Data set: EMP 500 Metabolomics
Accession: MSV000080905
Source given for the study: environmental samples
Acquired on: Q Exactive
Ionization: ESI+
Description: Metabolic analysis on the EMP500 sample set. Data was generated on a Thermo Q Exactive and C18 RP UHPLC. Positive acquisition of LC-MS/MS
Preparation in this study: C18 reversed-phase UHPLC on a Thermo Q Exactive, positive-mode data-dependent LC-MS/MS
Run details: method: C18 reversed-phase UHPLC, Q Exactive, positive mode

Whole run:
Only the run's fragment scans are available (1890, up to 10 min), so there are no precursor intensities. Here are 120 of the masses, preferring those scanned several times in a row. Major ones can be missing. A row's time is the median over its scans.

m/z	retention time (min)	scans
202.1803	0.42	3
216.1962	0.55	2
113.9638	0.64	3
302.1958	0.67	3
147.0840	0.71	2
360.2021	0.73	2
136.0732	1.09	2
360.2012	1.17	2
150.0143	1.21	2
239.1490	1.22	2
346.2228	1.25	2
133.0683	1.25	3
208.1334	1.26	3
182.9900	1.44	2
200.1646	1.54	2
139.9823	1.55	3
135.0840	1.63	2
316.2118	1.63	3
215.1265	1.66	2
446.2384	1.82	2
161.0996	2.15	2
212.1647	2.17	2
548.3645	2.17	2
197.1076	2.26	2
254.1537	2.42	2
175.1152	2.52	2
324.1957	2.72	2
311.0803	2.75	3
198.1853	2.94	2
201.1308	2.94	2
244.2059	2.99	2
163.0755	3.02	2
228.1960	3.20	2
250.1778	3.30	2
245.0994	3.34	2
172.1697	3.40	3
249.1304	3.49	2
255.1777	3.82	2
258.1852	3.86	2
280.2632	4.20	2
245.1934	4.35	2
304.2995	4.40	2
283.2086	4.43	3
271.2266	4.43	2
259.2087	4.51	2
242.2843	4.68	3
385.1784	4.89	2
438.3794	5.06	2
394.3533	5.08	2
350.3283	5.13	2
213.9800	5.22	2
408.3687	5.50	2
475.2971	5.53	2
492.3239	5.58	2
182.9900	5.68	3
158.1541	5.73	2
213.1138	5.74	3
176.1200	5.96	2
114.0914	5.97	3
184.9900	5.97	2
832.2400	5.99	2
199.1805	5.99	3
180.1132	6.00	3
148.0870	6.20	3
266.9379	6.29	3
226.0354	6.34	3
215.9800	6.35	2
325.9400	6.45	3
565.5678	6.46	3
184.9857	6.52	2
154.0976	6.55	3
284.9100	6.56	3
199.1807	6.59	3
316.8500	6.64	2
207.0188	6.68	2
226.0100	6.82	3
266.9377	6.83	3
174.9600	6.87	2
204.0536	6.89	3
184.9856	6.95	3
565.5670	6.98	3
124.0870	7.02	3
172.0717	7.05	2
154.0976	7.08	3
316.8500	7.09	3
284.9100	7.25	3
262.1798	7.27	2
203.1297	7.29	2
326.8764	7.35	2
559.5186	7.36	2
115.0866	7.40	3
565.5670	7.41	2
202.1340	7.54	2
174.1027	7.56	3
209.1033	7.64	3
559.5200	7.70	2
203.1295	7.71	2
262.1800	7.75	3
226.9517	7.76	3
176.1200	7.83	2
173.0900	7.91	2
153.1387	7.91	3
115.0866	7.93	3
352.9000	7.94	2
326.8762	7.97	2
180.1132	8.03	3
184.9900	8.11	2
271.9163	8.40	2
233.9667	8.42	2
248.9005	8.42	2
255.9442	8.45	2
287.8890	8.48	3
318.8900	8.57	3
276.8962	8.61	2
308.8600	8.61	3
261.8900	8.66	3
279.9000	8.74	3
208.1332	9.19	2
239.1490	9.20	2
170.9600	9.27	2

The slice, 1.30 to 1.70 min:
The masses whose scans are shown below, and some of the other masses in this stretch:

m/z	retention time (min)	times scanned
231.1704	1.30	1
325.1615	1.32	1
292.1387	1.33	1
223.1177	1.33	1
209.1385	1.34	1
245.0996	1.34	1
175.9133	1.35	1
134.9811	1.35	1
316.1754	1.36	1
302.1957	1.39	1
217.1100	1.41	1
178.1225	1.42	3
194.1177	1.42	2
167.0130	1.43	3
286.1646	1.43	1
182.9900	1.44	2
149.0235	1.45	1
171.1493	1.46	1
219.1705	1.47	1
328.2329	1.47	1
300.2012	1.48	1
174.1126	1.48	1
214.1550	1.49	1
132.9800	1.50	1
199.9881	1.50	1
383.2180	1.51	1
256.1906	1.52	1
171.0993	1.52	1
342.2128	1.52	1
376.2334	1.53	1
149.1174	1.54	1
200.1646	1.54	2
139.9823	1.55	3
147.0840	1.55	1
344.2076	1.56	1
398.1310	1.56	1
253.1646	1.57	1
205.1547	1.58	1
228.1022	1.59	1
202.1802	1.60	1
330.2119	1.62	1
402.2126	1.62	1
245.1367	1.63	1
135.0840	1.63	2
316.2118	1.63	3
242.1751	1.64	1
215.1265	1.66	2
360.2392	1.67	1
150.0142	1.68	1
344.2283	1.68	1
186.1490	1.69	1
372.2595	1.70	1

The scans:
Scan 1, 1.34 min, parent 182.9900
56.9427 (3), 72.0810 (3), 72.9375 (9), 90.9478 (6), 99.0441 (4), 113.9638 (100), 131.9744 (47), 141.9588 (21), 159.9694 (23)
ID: Reads as inorganic or metal-containing ion. Estimated probability 0.80.

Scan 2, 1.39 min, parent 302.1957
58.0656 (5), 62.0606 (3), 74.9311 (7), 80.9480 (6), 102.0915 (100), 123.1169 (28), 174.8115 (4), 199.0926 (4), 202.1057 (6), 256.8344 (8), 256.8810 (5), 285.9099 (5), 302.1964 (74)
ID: Tentatively CC1(C)CC(OC(=O)CCC(=O)O)CC(C)(C)N1CCO (C15H27NO5, [M+H]+). Estimated probability 0.69.
Structure candidates for C15H27NO5 [M+H]+, most likely first: CC1(C)CC(OC(=O)CCC(=O)O)CC(C)(C)N1CCO 0.69; not listed 0.31

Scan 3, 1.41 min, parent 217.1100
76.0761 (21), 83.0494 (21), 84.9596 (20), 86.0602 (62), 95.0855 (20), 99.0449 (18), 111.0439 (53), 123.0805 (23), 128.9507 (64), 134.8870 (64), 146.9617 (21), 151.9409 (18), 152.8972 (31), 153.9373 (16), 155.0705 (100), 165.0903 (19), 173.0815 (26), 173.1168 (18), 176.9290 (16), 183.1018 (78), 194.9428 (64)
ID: Small ions: 95.0855 C7H11+, 86.0602 C4H8NO+, 76.0761 C3H10NO+.

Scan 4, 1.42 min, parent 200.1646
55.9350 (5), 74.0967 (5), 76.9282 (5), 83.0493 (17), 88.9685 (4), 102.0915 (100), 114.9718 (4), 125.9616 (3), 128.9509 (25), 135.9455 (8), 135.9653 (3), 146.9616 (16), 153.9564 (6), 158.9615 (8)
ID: Ion formula C11H22NO2+; adduct and structure open. Estimated probability 0.93.

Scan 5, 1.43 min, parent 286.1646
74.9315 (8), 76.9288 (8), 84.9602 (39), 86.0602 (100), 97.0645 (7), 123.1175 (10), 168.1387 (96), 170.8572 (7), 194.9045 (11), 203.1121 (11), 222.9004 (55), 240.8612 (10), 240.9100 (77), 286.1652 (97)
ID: C14H24NO5+; most likely C14H23NO5 as [M+H]+. No structure assigned. A better scan would help confirm this. Estimated probability 0.74.

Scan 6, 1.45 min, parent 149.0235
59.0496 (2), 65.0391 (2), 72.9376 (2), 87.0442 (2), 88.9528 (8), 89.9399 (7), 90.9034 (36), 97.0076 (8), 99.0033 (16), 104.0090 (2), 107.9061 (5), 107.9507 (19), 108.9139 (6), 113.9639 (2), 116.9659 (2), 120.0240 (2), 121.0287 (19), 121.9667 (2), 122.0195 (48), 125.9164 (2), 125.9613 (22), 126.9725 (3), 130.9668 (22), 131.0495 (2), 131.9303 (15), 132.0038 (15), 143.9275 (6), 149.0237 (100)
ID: Tentative composition C8H5O3+. A better scan would help confirm this. Much of the strong signal is not assigned to this ion.

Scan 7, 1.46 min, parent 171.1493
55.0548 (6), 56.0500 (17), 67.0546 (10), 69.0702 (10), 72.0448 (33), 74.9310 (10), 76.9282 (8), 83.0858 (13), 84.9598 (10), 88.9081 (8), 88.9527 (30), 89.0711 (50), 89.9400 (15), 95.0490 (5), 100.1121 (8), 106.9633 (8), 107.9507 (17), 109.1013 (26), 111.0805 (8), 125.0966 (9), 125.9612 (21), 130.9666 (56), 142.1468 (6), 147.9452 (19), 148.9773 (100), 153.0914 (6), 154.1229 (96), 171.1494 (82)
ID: C9H19N2O+; most likely C9H18N2O as [M+H]+. No structure assigned.

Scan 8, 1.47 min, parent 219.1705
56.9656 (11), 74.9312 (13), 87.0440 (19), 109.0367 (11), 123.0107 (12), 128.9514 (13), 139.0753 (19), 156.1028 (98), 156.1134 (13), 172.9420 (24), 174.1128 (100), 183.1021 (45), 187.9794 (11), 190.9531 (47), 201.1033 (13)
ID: Ion formula C10H23N2O3+; adduct and structure open. A better scan would help confirm this.

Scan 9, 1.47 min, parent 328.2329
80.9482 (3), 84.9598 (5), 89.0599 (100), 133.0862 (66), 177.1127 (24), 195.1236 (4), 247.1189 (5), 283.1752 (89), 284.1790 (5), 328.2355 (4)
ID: Tentatively CCOCCOCCOCCOCCOCCOCCO (C14H30O7, [M+NH4]+). Estimated probability 0.62. Class: Organooxygen compounds.
Structure candidates for C14H30O7 [M+NH4]+, most likely first: CCOCCOCCOCCOCCOCCOCCO 0.62; not listed 0.38

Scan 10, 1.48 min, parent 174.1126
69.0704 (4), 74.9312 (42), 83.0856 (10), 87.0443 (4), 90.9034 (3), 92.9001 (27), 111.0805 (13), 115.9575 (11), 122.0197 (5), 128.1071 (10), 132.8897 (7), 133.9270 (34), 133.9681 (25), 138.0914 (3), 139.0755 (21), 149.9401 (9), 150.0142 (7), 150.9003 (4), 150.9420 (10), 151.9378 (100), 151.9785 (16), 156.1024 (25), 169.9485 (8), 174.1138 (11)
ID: Ion formula C8H16NO3+; adduct and structure open. A better scan would help confirm this. Much of the strong signal is not assigned to this ion.

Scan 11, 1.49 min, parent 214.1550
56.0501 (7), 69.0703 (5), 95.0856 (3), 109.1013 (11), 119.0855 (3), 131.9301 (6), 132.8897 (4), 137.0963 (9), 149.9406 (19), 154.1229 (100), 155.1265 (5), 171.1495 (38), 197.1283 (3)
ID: Tentative composition C10H20N3O2+. Estimated probability 0.82.
Structure candidates for C10H19N3O2 [M+H]+, most likely first: 2-[1-(aminomethyl)cyclohexyl]-N-carbamoylacetamide, NCC1(CC(=O)NC(N)=O)CCCCC1 0.12; 6-[(4S,5R)-5-methyl-2-oxoimidazolidin-4-yl]hexanamide, CC1NC(=O)NC1CCCCCC(N)=O 0.07; not listed 0.81

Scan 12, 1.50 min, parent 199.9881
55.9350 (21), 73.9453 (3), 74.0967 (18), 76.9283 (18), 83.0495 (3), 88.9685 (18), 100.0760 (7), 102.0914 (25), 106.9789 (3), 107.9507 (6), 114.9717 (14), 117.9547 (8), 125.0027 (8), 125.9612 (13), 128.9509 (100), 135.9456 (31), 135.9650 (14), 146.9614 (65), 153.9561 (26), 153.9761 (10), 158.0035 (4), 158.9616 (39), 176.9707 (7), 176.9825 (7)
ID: Reads as inorganic or metal-containing ion. Estimated probability 0.80.

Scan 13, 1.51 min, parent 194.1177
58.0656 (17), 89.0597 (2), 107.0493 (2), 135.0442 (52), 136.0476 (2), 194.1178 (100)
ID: C11H16NO2+; most likely C11H16NO2 as [M]+. No structure assigned. Estimated probability 0.88.
Structure candidates for C11H16NO2 [M]+, most likely first: (4-carboxyphenyl)methyl-trimethylazanium, C[N+](C)(C)Cc1ccc(C(=O)O)cc1 0.57; (3-carboxyphenyl)methyl-trimethylazanium, C[N+](C)(C)Cc1cccc(C(=O)O)c1 0.06; not listed 0.37

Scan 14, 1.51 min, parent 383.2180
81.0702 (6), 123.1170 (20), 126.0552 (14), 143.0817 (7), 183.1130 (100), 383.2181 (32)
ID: Tentative composition C19H31N2O6+. Estimated probability 0.65.
Structure candidates for C19H30N2O6 [M+H]+, most likely first: CC1(C)CC(OC(=O)CCC(=O)O)CC(C)(C)N1CCN1C(=O)CCC1=O (in silico) 0.14; not listed 0.86

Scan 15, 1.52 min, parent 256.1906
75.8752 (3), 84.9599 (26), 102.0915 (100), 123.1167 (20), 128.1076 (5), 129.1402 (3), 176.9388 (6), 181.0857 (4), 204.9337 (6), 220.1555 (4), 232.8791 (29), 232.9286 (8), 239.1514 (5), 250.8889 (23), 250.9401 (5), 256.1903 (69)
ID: Tentative composition C14H26NO3+. Estimated probability 0.73.
Structure candidates for C14H25NO3 [M+H]+, most likely first: (1-ethoxy-2,2,6,6-tetramethylpiperidin-4-yl) prop-2-enoate, C=CC(=O)OC1CC(C)(C)N(OCC)C(C)(C)C1 0.15; 2-(1,9-dioxaspiro[5.5]undecan-4-yloxymethyl)pyrrolidine, C1CNC(COC2CCOC3(CCOCC3)C2)C1 0.04; not listed 0.81

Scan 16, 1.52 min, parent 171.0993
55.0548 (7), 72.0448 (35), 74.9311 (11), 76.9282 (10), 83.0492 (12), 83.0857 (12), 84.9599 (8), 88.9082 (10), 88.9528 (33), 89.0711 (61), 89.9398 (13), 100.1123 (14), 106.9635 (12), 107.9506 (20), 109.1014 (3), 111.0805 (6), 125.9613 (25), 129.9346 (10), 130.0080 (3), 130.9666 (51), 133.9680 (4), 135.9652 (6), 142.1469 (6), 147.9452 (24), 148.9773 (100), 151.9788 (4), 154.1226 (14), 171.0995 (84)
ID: Ion formula C7H16NaO3+; adduct and structure open. Another ion of the same compound would help confirm this. Much of the strong signal is not assigned to this ion.

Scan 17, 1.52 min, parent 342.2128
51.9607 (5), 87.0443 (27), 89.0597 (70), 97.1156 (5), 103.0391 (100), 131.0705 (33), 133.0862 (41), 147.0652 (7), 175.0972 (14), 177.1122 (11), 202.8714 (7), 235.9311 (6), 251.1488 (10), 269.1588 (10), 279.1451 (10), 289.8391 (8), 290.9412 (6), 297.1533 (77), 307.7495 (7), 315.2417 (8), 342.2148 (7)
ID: [M+NH4]+ of C14H28O8; a weak lead is CCOC(=O)COCCOCCOCCOCCOCCO or something close to it. Estimated probability 0.51.
Structure candidates for C14H28O8 [M+NH4]+, most likely first: CCOC(=O)COCCOCCOCCOCCOCCO 0.42; not listed 0.58

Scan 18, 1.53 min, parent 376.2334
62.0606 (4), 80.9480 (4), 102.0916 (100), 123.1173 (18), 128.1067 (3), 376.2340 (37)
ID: Tentative composition C18H34NO7+. Estimated probability 0.58.

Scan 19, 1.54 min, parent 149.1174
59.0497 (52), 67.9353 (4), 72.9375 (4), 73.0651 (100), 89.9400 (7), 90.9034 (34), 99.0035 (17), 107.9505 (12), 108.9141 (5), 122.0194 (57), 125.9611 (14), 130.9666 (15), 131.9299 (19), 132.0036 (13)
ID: C7H17O3+; most likely C7H16O3 as [M+H]+. No structure assigned.

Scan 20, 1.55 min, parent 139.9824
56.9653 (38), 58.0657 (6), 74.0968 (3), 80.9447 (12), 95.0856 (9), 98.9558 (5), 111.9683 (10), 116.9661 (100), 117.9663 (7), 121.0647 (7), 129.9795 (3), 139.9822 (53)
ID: Reads as inorganic or metal-containing ion. A better scan would help confirm this. Estimated probability 0.78.

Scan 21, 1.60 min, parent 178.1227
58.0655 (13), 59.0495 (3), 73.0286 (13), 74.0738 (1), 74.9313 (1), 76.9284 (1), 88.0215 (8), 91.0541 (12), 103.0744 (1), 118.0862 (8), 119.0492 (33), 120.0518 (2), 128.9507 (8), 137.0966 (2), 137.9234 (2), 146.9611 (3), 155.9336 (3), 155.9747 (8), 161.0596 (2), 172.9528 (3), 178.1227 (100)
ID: Ion formula C11H16NO+; adduct and structure open. Estimated probability 1.00.
Structure candidates for C11H16NO [M]+, most likely first: trimethyl(phenacyl)azanium, C[N+](C)(C)CC(=O)c1ccccc1 0.40; (2-formylphenyl)methyl-trimethylazanium, C[N+](C)(C)Cc1ccccc1C=O 0.14; (3-formylphenyl)methyl-trimethylazanium, C[N+](C)(C)Cc1cccc(C=O)c1 0.10; (4-formylphenyl)methyl-trimethylazanium, C[N+](C)(C)Cc1ccc(C=O)cc1 0.03; not listed 0.33

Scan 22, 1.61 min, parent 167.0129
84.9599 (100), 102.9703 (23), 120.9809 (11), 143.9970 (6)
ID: Probably not a sample metabolite as such: calcium adduct ion, CaC5H7N2O2+. Estimated probability 0.89.

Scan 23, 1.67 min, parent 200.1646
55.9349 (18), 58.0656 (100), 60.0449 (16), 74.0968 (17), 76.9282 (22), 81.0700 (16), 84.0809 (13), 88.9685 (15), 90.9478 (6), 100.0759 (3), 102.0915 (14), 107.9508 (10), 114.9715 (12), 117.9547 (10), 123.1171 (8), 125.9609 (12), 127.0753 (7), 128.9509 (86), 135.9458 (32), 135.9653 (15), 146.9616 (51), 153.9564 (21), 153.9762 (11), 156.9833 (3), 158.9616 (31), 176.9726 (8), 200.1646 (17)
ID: C11H22NO2+; most likely C11H21NO2 as [M+H]+. No structure assigned. Much of the strong signal is not assigned to this ion.

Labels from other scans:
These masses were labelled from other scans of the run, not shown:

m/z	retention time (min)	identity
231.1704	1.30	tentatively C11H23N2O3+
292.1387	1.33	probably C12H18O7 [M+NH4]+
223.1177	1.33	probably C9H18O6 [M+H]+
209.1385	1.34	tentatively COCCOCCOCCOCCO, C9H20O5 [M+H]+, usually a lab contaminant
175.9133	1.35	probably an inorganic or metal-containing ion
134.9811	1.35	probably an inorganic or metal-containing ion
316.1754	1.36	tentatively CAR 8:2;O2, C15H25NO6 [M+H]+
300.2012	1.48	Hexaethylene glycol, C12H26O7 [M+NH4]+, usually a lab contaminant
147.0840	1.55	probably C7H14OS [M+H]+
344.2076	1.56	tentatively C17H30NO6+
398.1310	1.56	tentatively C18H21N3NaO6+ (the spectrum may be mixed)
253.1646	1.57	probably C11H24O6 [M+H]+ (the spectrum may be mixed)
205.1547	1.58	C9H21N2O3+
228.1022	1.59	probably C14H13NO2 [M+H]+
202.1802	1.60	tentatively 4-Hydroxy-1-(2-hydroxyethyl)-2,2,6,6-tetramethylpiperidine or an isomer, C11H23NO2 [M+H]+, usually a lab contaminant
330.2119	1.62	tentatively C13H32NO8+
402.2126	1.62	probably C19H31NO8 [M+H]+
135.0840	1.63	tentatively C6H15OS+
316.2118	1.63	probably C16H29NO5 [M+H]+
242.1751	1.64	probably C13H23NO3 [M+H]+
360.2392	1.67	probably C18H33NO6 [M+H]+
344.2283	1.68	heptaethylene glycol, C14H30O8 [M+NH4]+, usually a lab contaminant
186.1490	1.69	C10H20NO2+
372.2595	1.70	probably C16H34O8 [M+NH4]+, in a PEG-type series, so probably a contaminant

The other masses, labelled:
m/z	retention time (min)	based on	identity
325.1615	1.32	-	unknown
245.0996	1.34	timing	probably [M+Na]+ of the molecule that gives 223.1177 (C9H18O6)
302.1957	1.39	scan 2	tentatively CC1(C)CC(OC(=O)CCC(=O)O)CC(C)(C)N1CCO, C15H27NO5 [M+H]+, usually a lab contaminant
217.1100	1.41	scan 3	unknown
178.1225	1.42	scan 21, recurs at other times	C11H16NO+ (perhaps background, or a peak's tail)
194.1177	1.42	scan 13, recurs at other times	probably C11H16NO2 [M]+ (perhaps background, or a peak's tail)
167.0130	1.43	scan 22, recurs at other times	probably a calcium adduct ion (perhaps background, or a peak's tail)
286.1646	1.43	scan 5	probably C14H23NO5 [M+H]+
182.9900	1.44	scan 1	probably an inorganic or metal-containing ion
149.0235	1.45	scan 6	tentatively C8H5O3+ (the spectrum may be mixed)
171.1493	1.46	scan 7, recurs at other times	probably C9H18N2O [M+H]+ (perhaps background, or a peak's tail)
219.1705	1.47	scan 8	probably C10H23N2O3+
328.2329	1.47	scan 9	tentatively CCOCCOCCOCCOCCOCCOCCO, C14H30O7 [M+NH4]+, usually a lab contaminant
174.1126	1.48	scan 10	probably C8H16NO3+ (the spectrum may be mixed)
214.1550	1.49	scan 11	tentatively C10H20N3O2+
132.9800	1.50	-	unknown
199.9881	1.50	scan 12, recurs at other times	probably an inorganic or metal-containing ion (perhaps background, or a peak's tail)
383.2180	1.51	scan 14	tentatively C19H31N2O6+
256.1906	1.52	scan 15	tentatively C14H26NO3+
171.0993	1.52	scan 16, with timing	probably [M+Na]+ of the molecule that gives 149.1174 (C7H16O3)
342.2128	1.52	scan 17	tentatively CCOC(=O)COCCOCCOCCOCCOCCO or an isomer, C14H28O8 [M+NH4]+, usually a lab contaminant
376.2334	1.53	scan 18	tentatively C18H34NO7+
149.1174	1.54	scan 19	probably C7H16O3 [M+H]+
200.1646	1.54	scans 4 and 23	probably C11H21NO2 [M+H]+ (the spectrum may be mixed)
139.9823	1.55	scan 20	probably an inorganic or metal-containing ion
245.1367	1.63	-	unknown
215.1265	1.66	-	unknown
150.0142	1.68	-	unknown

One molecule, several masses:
- At 1.33 min, 2 masses probably come from one molecule, C9H18O6: 223.1177 [M+H]+ and 245.0996 [M+Na]+.
- At 1.54 min, 2 masses probably come from one molecule, C7H16O3: 149.1174 [M+H]+ and 171.0993 [M+Na]+.